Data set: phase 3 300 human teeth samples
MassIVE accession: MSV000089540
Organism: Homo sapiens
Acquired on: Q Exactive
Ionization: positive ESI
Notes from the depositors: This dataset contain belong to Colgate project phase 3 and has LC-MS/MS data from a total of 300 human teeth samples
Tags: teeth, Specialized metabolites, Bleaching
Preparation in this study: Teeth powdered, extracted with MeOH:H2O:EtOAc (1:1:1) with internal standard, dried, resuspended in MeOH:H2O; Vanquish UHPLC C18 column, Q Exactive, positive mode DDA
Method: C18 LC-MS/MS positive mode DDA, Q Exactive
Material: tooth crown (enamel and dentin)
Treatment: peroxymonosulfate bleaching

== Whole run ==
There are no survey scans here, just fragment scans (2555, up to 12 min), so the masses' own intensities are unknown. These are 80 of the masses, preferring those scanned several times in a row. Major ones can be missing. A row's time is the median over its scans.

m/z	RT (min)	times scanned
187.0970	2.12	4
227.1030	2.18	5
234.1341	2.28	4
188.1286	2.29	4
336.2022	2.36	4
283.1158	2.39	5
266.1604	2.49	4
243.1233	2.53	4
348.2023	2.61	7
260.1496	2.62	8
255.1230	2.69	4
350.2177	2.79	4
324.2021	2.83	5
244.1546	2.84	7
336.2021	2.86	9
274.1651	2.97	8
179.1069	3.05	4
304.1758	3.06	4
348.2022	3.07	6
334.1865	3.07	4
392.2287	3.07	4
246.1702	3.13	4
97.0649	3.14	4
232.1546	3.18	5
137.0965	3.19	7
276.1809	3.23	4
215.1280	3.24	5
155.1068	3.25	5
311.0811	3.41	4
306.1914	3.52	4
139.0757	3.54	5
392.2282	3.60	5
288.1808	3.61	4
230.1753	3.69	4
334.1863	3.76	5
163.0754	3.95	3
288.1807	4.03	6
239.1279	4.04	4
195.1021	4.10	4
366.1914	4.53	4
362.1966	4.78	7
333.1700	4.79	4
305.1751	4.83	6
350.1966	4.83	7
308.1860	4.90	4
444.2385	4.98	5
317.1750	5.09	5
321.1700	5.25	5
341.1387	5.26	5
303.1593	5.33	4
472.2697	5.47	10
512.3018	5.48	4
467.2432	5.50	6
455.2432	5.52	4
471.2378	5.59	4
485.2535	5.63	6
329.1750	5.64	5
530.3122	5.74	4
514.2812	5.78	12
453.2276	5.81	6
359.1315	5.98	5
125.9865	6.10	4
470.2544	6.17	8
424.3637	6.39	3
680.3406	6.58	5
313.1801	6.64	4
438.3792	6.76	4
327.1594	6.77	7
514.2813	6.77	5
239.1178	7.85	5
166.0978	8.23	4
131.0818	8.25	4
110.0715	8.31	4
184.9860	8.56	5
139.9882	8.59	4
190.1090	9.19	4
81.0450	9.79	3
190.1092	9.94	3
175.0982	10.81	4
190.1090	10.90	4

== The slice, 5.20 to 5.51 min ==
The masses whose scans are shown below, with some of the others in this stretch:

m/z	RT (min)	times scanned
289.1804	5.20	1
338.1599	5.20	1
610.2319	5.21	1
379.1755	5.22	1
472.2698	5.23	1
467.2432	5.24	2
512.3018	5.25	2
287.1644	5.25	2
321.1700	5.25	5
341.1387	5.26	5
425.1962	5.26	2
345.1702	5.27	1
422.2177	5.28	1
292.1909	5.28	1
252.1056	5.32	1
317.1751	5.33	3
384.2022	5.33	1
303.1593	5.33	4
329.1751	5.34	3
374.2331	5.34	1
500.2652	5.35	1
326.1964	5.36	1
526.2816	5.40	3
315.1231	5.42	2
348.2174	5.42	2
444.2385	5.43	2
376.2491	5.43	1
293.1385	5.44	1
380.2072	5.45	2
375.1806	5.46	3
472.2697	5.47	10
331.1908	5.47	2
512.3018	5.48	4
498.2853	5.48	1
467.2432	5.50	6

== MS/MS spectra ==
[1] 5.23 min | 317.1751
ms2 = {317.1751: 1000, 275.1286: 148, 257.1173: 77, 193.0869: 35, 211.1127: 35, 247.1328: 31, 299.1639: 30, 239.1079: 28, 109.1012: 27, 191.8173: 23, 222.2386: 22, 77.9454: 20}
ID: Ion formula C19H25O4+; adduct and structure open.
Peaks:
109.1012 = C8H13+
193.0869 = C11H13O3+
211.1127 = C15H15O+
239.1079 = C16H15O2+
247.1328 = C15H19O3+
257.1173 = C16H17O3+
275.1286 = C16H19O4+
299.1639 = C19H23O3+
317.1751 = C19H25O4+ precursor

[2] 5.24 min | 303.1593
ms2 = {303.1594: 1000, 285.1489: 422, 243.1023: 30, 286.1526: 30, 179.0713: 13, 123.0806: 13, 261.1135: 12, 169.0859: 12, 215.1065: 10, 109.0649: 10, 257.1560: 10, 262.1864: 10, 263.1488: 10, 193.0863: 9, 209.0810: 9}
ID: Ion C18H23O4+, likely [M+H]+ of C18H22O4; structure open.
Peaks:
243.1023 = C15H15O3+
285.1489 = C18H21O3+
303.1594 = C18H23O4+ precursor
Structure candidates for C18H22O4 [M+H]+, most likely first:
CC1=CC2c3c(cc(C)c(C(=O)O)c3O)OC(C)(C)C2CC1 0.26
CC1=C2OC3=CC4CCCCC4OC3C2C(=O)C(C)(C)C1=O 0.06
CCCc1cc(O)c(C2C=C(C)CCC2)c2c1C(=O)OCO2 0.06
C=CCCC1(C)C=Cc2c(cc(CCC)c(C(=O)O)c2O)O1 0.03
other 0.59

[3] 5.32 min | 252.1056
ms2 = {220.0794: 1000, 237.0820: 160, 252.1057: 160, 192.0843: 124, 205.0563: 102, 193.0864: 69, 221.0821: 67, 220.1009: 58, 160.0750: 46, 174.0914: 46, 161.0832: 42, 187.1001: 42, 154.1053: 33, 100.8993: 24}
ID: Ion formula C13H18NO2S+; adduct and structure open.
Peaks:
174.0914 = C11H12NO+
192.0843 = C11H14NS+
205.0563 = C11H11NOS+•
220.0794 = C12H14NOS+
237.0820 = C12H15NO2S+•
252.1057 = C13H18NO2S+ precursor

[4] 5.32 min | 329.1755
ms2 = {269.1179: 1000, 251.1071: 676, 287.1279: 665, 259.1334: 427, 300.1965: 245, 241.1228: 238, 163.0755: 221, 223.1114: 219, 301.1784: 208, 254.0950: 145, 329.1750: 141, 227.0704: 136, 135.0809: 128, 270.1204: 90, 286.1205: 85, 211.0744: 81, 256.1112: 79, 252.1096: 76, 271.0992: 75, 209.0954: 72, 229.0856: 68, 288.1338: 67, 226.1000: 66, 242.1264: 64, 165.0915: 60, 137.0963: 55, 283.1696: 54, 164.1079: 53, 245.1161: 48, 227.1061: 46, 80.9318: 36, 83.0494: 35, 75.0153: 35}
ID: Ion formula C20H25O4+; adduct and structure open.
Peaks:
135.0809 = C9H11O+
137.0963 = C9H13O+
163.0755 = C10H11O2+
165.0915 = C10H13O2+
223.1114 = C16H15O+
227.0704 = C14H11O3+
227.1061 = C15H15O2+
229.0856 = C14H13O3+
241.1228 = C16H17O2+
251.1071 = C17H15O2+
254.0950 = C16H14O3+•
259.1334 = C16H19O3+
269.1179 = C17H17O3+
283.1696 = C19H23O2+
287.1279 = C17H19O4+
329.1750 = C20H25O4+ precursor

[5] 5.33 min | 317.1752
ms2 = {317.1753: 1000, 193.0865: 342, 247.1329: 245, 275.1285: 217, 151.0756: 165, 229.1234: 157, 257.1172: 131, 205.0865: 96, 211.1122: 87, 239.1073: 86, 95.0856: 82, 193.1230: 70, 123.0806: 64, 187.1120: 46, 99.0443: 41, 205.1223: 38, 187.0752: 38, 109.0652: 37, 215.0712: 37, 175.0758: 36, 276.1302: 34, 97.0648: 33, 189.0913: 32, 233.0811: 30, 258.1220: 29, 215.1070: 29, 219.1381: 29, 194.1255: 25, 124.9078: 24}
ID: Ion formula C19H25O4+; adduct and structure open.
Peaks:
95.0856 = C7H11+
97.0648 = C6H9O+
99.0443 = C5H7O2+
109.0652 = C7H9O+
151.0756 = C9H11O2+
175.0758 = C11H11O2+
187.0752 = C12H11O2+
187.1120 = C13H15O+
189.0913 = C12H13O2+
193.0865 = C11H13O3+
193.1230 = C12H17O2+
205.0865 = C12H13O3+
205.1223 = C13H17O2+
211.1122 = C15H15O+
215.0712 = C13H11O3+
215.1070 = C14H15O2+
219.1381 = C14H19O2+
229.1234 = C15H17O2+
233.0811 = C13H13O4+
239.1073 = C16H15O2+
247.1329 = C15H19O3+
257.1172 = C16H17O3+
275.1285 = C16H19O4+
317.1753 = C19H25O4+ precursor

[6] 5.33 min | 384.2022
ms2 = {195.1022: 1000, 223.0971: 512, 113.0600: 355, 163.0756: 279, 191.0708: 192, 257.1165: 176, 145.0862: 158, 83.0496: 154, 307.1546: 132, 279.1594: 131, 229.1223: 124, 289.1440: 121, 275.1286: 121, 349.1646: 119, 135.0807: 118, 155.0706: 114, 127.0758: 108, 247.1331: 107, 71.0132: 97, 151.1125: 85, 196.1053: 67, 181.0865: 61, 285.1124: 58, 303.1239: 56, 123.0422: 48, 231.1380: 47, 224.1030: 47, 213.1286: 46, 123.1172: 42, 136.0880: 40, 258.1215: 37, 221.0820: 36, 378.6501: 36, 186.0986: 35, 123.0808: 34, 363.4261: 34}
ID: Ion C19H30NO7+, likely [M+NH4]+ of C19H26O7; structure open.
Peaks:
71.0132 = C3H3O2+
83.0496 = C5H7O+
113.0600 = C6H9O2+
123.1172 = C9H15+
127.0758 = C7H11O2+
135.0807 = C9H11O+
145.0862 = C7H13O3+
151.1125 = C10H15O+
155.0706 = C8H11O3+
163.0756 = C10H11O2+
181.0865 = C10H13O3+
191.0708 = C11H11O3+
195.1022 = C11H15O3+
223.0971 = C12H15O4+
231.1380 = C15H19O2+
247.1331 = C15H19O3+
275.1286 = C16H19O4+
279.1594 = C16H23O4+
285.1124 = C17H17O4+
289.1440 = C17H21O4+
303.1239 = C17H19O5+
307.1546 = C17H23O5+
349.1646 = C19H25O6+

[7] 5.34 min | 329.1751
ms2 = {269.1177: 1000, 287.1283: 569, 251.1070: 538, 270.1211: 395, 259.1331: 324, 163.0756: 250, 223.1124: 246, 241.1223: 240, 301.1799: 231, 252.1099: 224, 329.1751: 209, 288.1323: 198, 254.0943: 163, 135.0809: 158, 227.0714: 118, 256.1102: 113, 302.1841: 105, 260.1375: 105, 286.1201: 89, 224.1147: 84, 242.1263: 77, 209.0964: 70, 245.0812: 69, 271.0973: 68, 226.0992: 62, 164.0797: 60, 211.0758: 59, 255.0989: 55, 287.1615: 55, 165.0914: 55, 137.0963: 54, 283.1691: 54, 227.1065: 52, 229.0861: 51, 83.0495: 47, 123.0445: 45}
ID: Ion formula C20H25O4+; adduct and structure open.
Peaks:
83.0495 = C5H7O+
123.0445 = C7H7O2+
135.0809 = C9H11O+
137.0963 = C9H13O+
163.0756 = C10H11O2+
165.0914 = C10H13O2+
209.0964 = C15H13O+
211.0758 = C14H11O2+
223.1124 = C16H15O+
227.0714 = C14H11O3+
227.1065 = C15H15O2+
229.0861 = C14H13O3+
241.1223 = C16H17O2+
245.0812 = C14H13O4+
251.1070 = C17H15O2+
254.0943 = C16H14O3+•
256.1102 = C16H16O3+•
259.1331 = C16H19O3+
269.1177 = C17H17O3+
271.0973 = C16H15O4+
283.1691 = C19H23O2+
287.1283 = C17H19O4+
301.1799 = C19H25O3+
329.1751 = C20H25O4+ precursor

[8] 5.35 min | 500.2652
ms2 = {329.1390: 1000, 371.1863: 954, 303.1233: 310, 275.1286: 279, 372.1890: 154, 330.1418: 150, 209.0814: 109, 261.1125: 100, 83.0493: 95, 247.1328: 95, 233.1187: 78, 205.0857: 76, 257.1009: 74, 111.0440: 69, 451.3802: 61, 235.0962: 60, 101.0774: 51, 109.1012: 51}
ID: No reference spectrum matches. No confident formula. Fragments with one fitting formula: 109.1012 C8H13+, 83.0493 C5H7O+.

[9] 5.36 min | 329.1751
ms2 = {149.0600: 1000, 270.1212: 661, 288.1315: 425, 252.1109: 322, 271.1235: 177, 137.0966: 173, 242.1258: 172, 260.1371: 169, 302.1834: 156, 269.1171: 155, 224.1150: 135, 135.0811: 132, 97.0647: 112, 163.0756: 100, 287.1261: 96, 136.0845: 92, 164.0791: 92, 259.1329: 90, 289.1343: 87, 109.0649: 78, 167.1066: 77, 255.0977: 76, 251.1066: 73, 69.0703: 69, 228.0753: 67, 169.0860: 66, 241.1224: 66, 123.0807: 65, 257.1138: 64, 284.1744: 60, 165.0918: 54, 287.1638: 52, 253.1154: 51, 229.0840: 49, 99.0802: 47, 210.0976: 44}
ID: Ion formula probably C20H25O4+. Much of the strong signal is not assigned to this ion.

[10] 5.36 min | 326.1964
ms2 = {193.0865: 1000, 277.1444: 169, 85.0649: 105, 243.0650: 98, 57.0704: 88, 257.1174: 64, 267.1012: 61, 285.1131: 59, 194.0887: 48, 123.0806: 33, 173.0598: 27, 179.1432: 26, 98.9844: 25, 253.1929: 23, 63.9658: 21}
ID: Ion formula probably C17H28NO5+.
Peaks:
57.0704 = C4H9+
85.0649 = C5H9O+
193.0865 = C11H13O3+
277.1444 = C16H21O4+

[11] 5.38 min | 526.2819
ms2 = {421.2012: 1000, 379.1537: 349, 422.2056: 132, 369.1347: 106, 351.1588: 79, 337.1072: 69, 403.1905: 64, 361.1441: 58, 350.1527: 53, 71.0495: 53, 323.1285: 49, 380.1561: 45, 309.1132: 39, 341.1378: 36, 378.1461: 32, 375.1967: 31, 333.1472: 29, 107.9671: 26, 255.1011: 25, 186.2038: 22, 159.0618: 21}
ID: Ion formula C30H40NO7+; adduct and structure open. Another ion of the same compound would help confirm this.
Peaks:
71.0495 = C4H7O+
323.1285 = C20H19O4+
337.1072 = C20H17O5+
351.1588 = C22H23O4+
369.1347 = C21H21O6+
379.1537 = C23H23O5+
421.2012 = C26H29O5+

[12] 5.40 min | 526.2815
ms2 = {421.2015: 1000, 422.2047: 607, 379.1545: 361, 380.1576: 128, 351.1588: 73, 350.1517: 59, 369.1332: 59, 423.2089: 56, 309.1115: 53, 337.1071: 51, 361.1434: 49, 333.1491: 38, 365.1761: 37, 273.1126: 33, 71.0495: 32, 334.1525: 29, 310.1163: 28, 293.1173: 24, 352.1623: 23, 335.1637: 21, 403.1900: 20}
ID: Ion formula C30H40NO7+; adduct and structure open. Another ion of the same compound would help confirm this.
Peaks:
309.1115 = C19H17O4+
337.1071 = C20H17O5+
351.1588 = C22H23O4+
369.1332 = C21H21O6+
379.1545 = C23H23O5+
421.2015 = C26H29O5+

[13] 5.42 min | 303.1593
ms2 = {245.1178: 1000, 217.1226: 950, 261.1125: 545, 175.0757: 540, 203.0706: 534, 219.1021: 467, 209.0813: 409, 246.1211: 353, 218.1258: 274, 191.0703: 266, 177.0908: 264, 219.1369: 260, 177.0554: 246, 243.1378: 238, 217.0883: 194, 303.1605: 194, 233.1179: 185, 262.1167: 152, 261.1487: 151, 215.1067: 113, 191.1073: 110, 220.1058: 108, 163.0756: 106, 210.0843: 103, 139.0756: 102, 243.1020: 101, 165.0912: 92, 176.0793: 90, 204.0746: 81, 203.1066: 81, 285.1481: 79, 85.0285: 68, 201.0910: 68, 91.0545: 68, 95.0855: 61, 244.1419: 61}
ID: Ion formula C18H23O4+; adduct and structure open.
Peaks:
85.0285 = C4H5O2+
91.0545 = C7H7+
95.0855 = C7H11+
139.0756 = C8H11O2+
163.0756 = C10H11O2+
165.0912 = C10H13O2+
175.0757 = C11H11O2+
177.0554 = C10H9O3+
177.0908 = C11H13O2+
191.0703 = C11H11O3+
191.1073 = C12H15O2+
201.0910 = C13H13O2+
203.0706 = C12H11O3+
203.1066 = C13H15O2+
209.0813 = C11H13O4+
215.1067 = C14H15O2+
217.1226 = C14H17O2+
219.1021 = C13H15O3+
233.1179 = C14H17O3+
243.1020 = C15H15O3+
243.1378 = C16H19O2+
245.1178 = C15H17O3+
261.1125 = C15H17O4+
261.1487 = C16H21O3+
285.1481 = C18H21O3+
303.1605 = C18H23O4+ precursor

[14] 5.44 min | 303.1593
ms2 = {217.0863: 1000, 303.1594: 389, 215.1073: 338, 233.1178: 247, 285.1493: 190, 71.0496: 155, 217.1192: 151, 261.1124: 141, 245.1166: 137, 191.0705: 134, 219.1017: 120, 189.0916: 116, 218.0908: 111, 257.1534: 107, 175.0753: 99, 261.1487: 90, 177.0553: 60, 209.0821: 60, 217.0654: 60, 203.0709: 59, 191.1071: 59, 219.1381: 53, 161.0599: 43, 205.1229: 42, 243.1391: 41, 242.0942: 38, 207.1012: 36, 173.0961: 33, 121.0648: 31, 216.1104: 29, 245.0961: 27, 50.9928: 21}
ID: Ion formula C18H23O4+; adduct and structure open.
Peaks:
71.0496 = C4H7O+
161.0599 = C10H9O2+
175.0753 = C11H11O2+
177.0553 = C10H9O3+
189.0916 = C12H13O2+
191.0705 = C11H11O3+
191.1071 = C12H15O2+
203.0709 = C12H11O3+
205.1229 = C13H17O2+
209.0821 = C11H13O4+
215.1073 = C14H15O2+
217.0863 = C13H13O3+
219.1017 = C13H15O3+
219.1381 = C14H19O2+
233.1178 = C14H17O3+
243.1391 = C16H19O2+
245.1166 = C15H17O3+
257.1534 = C17H21O2+
261.1124 = C15H17O4+
261.1487 = C16H21O3+
285.1493 = C18H21O3+
303.1594 = C18H23O4+ precursor

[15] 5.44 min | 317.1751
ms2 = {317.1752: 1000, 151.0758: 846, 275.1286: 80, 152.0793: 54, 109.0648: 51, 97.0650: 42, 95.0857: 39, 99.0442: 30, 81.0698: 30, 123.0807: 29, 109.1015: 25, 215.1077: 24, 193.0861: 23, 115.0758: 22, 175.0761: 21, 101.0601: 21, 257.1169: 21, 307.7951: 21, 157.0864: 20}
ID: Ion formula C19H25O4+; adduct and structure open.
Peaks:
95.0857 = C7H11+
97.0650 = C6H9O+
109.0648 = C7H9O+
151.0758 = C9H11O2+
275.1286 = C16H19O4+
317.1752 = C19H25O4+ precursor

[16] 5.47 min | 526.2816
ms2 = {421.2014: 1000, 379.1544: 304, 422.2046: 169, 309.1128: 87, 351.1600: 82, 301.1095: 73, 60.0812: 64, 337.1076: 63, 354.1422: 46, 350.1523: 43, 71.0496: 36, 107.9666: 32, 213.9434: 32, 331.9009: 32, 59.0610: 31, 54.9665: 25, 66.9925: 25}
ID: Ion formula C30H40NO7+; adduct and structure open. Another ion of the same compound would help confirm this.
Peaks:
60.0812 = C3H10N+
309.1128 = C19H17O4+
337.1076 = C20H17O5+
351.1600 = C22H23O4+
379.1544 = C23H23O5+
421.2014 = C26H29O5+

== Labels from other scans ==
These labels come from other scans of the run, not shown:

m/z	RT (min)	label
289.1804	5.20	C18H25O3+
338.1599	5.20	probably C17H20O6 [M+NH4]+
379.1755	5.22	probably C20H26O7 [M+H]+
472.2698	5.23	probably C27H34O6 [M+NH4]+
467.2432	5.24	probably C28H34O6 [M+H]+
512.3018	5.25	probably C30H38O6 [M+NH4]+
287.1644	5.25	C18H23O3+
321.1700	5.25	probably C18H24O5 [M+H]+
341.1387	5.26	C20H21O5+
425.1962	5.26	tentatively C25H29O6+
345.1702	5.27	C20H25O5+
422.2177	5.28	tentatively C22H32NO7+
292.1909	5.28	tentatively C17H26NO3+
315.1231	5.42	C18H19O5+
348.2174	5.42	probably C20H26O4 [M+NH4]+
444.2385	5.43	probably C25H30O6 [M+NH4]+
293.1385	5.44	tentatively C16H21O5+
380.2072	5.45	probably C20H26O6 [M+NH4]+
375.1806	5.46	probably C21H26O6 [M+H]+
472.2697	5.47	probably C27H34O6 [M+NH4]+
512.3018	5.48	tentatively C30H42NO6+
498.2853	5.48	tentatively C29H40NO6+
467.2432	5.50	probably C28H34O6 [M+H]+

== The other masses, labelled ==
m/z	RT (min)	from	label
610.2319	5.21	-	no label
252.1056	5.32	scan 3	C13H18NO2S+
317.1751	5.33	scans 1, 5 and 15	C19H25O4+
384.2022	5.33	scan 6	probably C19H26O7 [M+NH4]+
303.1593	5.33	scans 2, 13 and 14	probably C18H22O4 [M+H]+
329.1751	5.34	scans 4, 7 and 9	C20H25O4+
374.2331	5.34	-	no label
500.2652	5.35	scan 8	no label
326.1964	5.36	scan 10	tentatively C17H28NO5+
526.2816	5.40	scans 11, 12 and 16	probably C30H40NO7+
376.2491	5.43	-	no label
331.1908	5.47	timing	probably [M+H]+ of the molecule that gives 348.2174 (C20H26O4)

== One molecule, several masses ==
- At 5.42 min, 2 masses probably come from one molecule, C20H26O4: 348.2174 [M+NH4]+ and 331.1908 [M+H]+.